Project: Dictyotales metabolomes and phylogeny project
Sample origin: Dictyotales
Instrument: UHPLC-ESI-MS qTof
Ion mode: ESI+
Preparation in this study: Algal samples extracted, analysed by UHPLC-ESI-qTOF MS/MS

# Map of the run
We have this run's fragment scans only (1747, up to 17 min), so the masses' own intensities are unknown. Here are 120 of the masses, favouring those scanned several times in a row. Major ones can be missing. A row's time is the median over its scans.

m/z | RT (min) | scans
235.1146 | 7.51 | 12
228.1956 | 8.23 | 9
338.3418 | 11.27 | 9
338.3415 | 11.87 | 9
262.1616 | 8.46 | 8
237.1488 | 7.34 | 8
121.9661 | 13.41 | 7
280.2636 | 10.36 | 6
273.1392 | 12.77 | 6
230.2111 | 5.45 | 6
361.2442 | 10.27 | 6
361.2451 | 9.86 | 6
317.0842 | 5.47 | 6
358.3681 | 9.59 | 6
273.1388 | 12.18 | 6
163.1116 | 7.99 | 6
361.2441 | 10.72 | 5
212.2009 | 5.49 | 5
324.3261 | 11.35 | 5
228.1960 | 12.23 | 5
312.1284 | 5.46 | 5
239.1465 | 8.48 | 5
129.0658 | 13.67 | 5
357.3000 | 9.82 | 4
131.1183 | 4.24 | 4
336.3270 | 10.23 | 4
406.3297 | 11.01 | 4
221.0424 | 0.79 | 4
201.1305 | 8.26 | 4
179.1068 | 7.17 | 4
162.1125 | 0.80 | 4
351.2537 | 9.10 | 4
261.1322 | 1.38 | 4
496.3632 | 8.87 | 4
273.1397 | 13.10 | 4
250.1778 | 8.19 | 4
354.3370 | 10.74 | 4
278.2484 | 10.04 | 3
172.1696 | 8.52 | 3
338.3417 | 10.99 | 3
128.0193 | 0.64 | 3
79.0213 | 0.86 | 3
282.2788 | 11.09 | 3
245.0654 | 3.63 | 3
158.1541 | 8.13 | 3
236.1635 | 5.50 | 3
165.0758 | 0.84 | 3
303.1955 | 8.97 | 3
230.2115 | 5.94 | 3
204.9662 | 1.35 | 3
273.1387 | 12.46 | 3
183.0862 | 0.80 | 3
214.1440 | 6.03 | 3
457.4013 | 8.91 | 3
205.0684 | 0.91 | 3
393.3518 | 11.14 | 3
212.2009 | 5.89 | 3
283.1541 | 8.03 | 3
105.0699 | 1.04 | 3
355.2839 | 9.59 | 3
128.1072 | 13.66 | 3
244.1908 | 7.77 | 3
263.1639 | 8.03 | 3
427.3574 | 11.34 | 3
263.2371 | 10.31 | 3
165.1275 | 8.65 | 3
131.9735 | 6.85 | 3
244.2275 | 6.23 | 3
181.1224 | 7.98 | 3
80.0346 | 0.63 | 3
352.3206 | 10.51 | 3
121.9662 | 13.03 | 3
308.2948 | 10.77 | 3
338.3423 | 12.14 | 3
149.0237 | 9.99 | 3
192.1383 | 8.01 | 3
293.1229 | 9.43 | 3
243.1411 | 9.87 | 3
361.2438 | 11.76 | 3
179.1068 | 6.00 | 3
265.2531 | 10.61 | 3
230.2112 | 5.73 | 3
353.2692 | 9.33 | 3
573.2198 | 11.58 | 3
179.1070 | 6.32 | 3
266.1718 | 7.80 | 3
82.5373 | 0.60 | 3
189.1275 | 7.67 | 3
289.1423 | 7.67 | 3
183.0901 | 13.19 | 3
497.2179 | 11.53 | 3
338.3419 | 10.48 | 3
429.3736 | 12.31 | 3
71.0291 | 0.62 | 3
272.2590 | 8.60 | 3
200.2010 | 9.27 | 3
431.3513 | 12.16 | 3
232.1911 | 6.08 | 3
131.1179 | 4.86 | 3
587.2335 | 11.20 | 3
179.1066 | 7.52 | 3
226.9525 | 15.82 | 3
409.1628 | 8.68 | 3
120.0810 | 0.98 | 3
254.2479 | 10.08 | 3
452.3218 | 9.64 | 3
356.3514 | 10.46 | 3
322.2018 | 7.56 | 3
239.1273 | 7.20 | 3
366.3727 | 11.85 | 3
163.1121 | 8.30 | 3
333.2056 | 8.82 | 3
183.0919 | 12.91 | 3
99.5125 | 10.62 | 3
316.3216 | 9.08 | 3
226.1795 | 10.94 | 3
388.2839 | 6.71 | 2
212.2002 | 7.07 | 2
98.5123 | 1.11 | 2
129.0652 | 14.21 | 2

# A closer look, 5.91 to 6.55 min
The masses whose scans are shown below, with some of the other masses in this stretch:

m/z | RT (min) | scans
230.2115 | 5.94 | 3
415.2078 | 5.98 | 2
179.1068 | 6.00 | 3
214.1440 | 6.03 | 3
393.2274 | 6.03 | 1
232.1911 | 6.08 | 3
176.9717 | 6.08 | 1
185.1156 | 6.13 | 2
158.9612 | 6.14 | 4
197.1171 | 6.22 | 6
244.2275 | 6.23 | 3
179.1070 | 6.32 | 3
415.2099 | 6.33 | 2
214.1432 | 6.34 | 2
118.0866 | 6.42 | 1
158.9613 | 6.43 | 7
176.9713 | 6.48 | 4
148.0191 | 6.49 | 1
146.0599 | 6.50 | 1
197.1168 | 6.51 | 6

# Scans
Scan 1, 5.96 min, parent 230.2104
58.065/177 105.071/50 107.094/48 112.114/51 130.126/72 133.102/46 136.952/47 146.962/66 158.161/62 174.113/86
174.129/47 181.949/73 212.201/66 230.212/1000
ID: Tentative composition C13H28NO2+.

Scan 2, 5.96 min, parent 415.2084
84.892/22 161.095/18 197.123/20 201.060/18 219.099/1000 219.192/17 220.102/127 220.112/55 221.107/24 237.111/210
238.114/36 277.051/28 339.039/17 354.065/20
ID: Likely Loliolide, CC1(C)CC(O)CC2(C)OC(=O)C=C12 (C11H16O3, [2M+Na]+). This ion alone may not settle the call. Estimated probability 0.82.
Annotated peaks:
219.099 C11H16NaO3+ (C11H16O3 lost)

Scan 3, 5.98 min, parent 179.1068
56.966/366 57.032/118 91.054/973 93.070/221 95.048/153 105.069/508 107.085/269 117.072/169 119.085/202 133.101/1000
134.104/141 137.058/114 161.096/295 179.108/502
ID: Likely formula C11H14O2 ([M+H]+, ion C11H15O2+). Estimated probability 0.84.
Annotated peaks:
91.054 C7H7+ (C4H8O2 lost)
93.070 C7H9+ (C4H6O2 lost)
105.069 C8H9+ (C3H6O2 lost)
107.085 C8H11+ (C3H4O2 lost)
119.085 C9H11+ (C2H4O2 lost)
133.101 C10H13+ (CH2O2 lost)
161.096 C11H13O+ (H2O lost)
179.108 C11H15O2+ precursor

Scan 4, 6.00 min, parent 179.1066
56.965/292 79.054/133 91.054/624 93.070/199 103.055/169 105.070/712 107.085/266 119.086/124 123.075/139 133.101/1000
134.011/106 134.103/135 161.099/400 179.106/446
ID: Likely formula C11H14O2 ([M+H]+, ion C11H15O2+). Estimated probability 0.84.
Annotated peaks:
79.054 C6H7+ (C5H8O2 lost)
91.054 C7H7+ (C4H8O2 lost)
93.070 C7H9+ (C4H6O2 lost)
103.055 C8H7+ (C3H8O2 lost)
105.070 C8H9+ (C3H6O2 lost)
107.085 C8H11+ (C3H4O2 lost)
119.086 C9H11+ (C2H4O2 lost)
133.101 C10H13+ (CH2O2 lost)
179.106 C11H15O2+ precursor

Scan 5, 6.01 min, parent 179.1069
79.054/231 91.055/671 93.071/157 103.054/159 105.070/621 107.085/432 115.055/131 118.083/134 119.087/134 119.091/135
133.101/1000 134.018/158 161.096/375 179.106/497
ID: Likely formula C11H14O2 ([M+H]+, ion C11H15O2+). Estimated probability 0.83.
Annotated peaks:
79.054 C6H7+ (C5H8O2 lost)
91.055 C7H7+ (C4H8O2 lost)
93.071 C7H9+ (C4H6O2 lost)
103.054 C8H7+ (C3H8O2 lost)
105.070 C8H9+ (C3H6O2 lost)
107.085 C8H11+ (C3H4O2 lost)
115.055 C9H7+
119.087 C9H11+ (C2H4O2 lost)
133.101 C10H13+ (CH2O2 lost)
161.096 C11H13O+ (H2O lost)
179.106 C11H15O2+ precursor

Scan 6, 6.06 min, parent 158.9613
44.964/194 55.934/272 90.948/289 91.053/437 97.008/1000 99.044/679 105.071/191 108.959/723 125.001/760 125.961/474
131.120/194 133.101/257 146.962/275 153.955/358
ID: Reads as salt cluster ion. Estimated probability 0.96.

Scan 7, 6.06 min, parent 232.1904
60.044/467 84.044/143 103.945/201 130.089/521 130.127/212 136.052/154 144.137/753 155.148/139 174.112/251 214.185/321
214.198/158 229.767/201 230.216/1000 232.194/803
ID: By mass alone: 60.044 C2H6NO+. No confident formula. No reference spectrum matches.

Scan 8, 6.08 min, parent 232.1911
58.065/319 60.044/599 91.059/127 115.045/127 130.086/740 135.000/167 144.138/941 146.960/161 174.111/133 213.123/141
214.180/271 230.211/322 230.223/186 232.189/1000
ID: Losses from the precursor: H2O to 214.180. Formula candidates: C12H26NO3+ 0.85. Under C12H26NO3+: fragment formulas: 214.180 C12H24NO2+, 144.138 C8H18NO+, 130.086 C6H12NO2+, 60.044 C2H6NO+, 58.065 C3H8N+. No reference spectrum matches.

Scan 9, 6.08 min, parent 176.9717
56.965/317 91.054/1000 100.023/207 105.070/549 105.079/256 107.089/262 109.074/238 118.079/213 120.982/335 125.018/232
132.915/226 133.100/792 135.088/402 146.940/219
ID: No confident formula. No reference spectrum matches.

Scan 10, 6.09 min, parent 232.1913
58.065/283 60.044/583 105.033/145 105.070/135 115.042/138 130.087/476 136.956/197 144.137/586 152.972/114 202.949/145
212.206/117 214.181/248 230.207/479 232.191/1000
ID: Losses from the precursor: H2O to 214.181. By mass alone: 130.087 C6H12NO2+, 60.044 C2H6NO+, 58.065 C3H8N+. No confident formula. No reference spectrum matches.

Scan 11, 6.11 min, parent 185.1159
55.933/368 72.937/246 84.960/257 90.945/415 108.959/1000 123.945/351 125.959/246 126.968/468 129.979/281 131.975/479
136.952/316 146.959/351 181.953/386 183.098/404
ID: Tentative composition C10H17O3+. The call may need more than this one scan. Much of the strong signal is not assigned to this ion.

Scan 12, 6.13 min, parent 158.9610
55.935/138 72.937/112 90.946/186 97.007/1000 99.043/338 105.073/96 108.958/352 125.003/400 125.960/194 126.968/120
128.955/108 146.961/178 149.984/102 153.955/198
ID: Reads as iron adduct ion (FeC3H5NO3+). Estimated probability 0.96.

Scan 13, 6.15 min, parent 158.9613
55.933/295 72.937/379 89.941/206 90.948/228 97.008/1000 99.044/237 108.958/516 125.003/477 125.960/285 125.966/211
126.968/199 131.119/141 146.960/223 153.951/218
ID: Reads as salt cluster ion. Estimated probability 0.80.

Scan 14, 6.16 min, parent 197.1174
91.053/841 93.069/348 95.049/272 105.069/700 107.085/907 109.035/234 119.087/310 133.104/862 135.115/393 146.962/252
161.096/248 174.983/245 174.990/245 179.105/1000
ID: Ion formula C11H17O3+; adduct and structure open. This scan alone may not settle the call.

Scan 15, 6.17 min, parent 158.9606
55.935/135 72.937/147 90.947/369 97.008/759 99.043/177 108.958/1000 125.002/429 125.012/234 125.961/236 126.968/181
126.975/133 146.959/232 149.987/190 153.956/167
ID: Reads as inorganic or metal-containing ion. Estimated probability 0.80.

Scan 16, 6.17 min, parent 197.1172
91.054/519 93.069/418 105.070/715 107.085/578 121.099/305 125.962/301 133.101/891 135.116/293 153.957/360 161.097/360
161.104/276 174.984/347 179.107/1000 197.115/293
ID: Losses from the precursor: H2O to 179.107, 2 H2O to 161.097, CH2O2 + H2O to 133.101. By mass alone: 135.116 C10H15+, 133.101 C10H13+, 107.085 C8H11+, 105.070 C8H9+, 91.054 C7H7+. Commonly read as 91.054 (benzyl or tropylium), though other structures fit. No confident formula. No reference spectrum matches.

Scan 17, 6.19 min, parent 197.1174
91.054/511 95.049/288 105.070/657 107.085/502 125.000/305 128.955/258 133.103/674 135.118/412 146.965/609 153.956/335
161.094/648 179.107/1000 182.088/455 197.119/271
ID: [M+H]+ of C11H16O3; best candidate, uncertain: Loliolide, CC1(C)CC(O)CC2(C)OC(=O)C=C12. Much of the strong signal is not assigned to this ion.

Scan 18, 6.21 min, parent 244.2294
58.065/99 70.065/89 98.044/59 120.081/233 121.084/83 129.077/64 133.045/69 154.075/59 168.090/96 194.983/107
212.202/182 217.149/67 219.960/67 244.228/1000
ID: No confident formula. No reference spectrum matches.

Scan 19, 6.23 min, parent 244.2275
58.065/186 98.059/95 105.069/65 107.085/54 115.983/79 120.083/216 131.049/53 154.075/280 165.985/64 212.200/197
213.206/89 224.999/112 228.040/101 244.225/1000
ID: By mass alone: 58.065 C3H8N+. No confident formula. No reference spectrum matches.

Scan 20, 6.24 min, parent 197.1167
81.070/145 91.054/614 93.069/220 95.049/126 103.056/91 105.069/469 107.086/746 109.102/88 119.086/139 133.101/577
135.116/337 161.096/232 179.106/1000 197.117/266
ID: Likely Loliolide, CC1(C)CC(O)CC2(C)OC(=O)C=C12 (C11H16O3, [M+H]+). Estimated probability 0.81. Class: Benzofurans.
Annotated peaks:
81.070 C6H9+ (C5H8O3 lost)
91.054 C7H7+ (C4H10O3 lost)
93.069 C7H9+ (C4H8O3 lost)
95.049 C6H7O+ (C5H10O2 lost)
105.069 C8H9+ (C3H8O3 lost)
107.086 C8H11+ (C3H6O3 lost)
119.086 C9H11+ (C2H6O3 lost)
133.101 C10H13+ (CH2O2 + H2O lost)
135.116 C10H15+ (CH2O3 lost)
161.096 C11H13O+ (2 H2O lost)
197.117 C11H17O3+ precursor
Chance of each structure for C11H16O3 [M+H]+:
Loliolide, CC1(C)CC(O)CC2(C)OC(=O)C=C12 (0.81)
not listed (0.19)

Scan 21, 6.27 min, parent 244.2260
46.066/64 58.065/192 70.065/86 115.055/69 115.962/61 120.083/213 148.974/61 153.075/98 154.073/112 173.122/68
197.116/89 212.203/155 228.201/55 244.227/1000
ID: Tentative composition C14H30NO2+.

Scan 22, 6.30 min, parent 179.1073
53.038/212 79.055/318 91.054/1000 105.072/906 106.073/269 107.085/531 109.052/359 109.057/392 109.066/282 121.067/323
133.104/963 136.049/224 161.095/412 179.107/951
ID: Tentative composition C11H15O2+. Much of the strong signal is not assigned to this ion.

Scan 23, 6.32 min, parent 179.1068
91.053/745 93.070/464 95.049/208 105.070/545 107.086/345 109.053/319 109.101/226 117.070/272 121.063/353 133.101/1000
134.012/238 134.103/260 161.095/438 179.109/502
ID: Losses from the precursor: CH2O2 to 133.101. Formula candidates: C11H15O2+ 0.90. Under C11H15O2+: assigned product ions: 133.101 C10H13+, 117.070 C9H9+, 109.101 C8H13+, 107.086 C8H11+, 105.070 C8H9+, 95.049 C6H7O+, 93.070 C7H9+, 91.053 C7H7+. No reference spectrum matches.

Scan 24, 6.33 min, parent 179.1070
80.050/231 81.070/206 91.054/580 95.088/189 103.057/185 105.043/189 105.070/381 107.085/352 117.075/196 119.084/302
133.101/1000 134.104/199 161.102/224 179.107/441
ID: Ion formula C11H15O2+; adduct and structure open. This scan alone may not settle the call.

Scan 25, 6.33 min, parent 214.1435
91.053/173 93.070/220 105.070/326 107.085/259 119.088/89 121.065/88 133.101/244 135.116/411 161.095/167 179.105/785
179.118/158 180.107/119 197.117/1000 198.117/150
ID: Likely Loliolide, CC1(C)CC(O)CC2(C)OC(=O)C=C12 (C11H16O3, [M+NH4]+). This scan alone may not settle the call. Estimated probability 0.72.
Annotated peaks:
93.070 C7H9+ (C4H11NO3 lost)
105.070 C8H9+
107.085 C8H11+ (C3H9NO3 lost)
121.065 C8H9O+
133.101 C10H13+
197.117 C11H17O3+ (NH3 lost)
Chance of each structure for C11H16O3 [M+NH4]+:
Loliolide, CC1(C)CC(O)CC2(C)OC(=O)C=C12 (0.72)
8-hydroxy-5,5-dimethyl-4-oxatricyclo[5.2.1.02,6]decan-3-one, CC1(C)OC(=O)C2C3CC(O)C(C3)C21 (0.06)
not listed (0.22)

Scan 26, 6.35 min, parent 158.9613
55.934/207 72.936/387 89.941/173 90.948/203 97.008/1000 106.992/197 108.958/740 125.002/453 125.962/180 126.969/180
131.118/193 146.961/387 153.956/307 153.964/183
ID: Reads as salt cluster ion. Estimated probability 0.80.

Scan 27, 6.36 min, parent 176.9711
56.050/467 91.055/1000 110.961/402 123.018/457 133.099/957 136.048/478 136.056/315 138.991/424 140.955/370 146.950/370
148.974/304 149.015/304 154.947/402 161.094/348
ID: No confident formula. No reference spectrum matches.

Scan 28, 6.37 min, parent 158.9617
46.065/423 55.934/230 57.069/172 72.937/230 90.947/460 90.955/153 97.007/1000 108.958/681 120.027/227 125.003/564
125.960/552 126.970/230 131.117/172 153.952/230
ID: Reads as salt cluster ion. Estimated probability 0.80.

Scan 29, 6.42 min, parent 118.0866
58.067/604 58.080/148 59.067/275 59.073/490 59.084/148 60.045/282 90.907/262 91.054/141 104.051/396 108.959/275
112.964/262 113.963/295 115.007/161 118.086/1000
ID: Ion formula C5H12NO2+; adduct and structure open. This scan alone may not settle the call. Much of the strong signal is not assigned to this ion.

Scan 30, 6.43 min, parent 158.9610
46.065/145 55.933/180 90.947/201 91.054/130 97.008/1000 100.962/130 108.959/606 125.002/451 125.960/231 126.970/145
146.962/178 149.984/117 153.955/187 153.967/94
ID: Reads as inorganic or metal-containing ion. Estimated probability 0.80.

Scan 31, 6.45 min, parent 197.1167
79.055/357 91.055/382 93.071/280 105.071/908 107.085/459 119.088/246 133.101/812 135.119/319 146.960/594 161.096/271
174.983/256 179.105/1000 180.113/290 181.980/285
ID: Losses from the precursor: 2 H2O to 161.096, CH2O2 + H2O to 133.101. By mass alone: 133.101 C10H13+, 107.085 C8H11+, 105.071 C8H9+, 93.071 C7H9+, 91.055 C7H7+, 79.055 C6H7+. Commonly read as 91.055 (benzyl or tropylium), though other structures fit. No confident formula. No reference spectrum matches.

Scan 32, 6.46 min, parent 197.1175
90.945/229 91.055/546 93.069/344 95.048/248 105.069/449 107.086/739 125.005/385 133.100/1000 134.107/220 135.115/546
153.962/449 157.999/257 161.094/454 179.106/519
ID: [M+H]+ of C11H16O3; best candidate, uncertain: Loliolide, CC1(C)CC(O)CC2(C)OC(=O)C=C12. Much of the strong signal is not assigned to this ion.

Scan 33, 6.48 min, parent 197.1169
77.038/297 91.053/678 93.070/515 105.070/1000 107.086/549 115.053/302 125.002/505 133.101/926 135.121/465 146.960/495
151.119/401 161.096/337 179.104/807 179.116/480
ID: Losses from the precursor: 2 H2O to 161.096, CH2O2 + H2O to 133.101. By mass alone: 133.101 C10H13+, 107.086 C8H11+, 105.070 C8H9+, 93.070 C7H9+, 77.038 C6H5+. No confident formula. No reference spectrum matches.

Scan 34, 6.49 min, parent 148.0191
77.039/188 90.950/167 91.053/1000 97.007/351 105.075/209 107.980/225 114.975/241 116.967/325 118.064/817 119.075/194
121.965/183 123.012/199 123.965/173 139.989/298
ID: No confident formula. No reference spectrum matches.

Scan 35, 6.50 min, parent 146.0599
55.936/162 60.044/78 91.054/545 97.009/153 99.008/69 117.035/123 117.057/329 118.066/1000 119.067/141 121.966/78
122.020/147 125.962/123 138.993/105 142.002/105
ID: Ion formula C9H8NO+; adduct and structure open. Estimated probability 1.00.
Annotated peaks:
91.054 C7H7+ (C2HNO lost)
117.057 C8H7N+•
118.066 C8H8N+ (CO lost)

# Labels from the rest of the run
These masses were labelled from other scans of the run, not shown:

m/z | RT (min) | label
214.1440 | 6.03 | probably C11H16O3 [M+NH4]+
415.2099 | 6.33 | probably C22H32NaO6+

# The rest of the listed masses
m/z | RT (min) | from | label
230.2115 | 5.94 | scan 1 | tentatively C13H28NO2+
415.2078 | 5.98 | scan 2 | likely Loliolide, C11H16O3 [2M+Na]+
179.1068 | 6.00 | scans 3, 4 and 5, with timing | probably [M+H-H2O]+ of the molecule that gives 214.1440 (C11H16O3)
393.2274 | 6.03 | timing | probably [2M+H]+ of the molecule that gives 214.1440 (C11H16O3)
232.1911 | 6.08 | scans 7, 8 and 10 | no label
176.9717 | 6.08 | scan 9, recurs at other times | no label (perhaps background, or a peak's tail)
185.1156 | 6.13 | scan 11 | tentatively C10H17O3+ (the spectrum may be mixed)
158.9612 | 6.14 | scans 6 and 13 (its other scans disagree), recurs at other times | probably a salt cluster ion (perhaps background, or a peak's tail)
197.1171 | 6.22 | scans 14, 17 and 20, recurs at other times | likely Loliolide, C11H16O3 [M+H]+ (perhaps background, or a peak's tail)
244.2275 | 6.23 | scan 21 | tentatively C14H30NO2+
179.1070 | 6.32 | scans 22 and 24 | tentatively C11H15O2+ (the spectrum may be mixed)
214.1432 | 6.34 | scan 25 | likely Loliolide, C11H16O3 [M+NH4]+
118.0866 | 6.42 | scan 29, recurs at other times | probably C5H12NO2+ (the spectrum may be mixed) (perhaps background, or a peak's tail)
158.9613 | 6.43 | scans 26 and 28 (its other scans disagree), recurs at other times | probably a salt cluster ion (perhaps background, or a peak's tail)
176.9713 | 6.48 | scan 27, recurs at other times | no label (perhaps background, or a peak's tail)
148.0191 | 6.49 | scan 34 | no label
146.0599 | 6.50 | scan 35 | C9H8NO+
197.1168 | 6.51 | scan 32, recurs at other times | tentatively Loliolide, C11H16O3 [M+H]+ (the spectrum may be mixed) (perhaps background, or a peak's tail)

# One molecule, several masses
- At 6.03 min, 3 masses probably come from one molecule, C11H16O3: 214.1440 [M+NH4]+, 179.1068 [M+H-H2O]+ and 393.2274 [2M+H]+.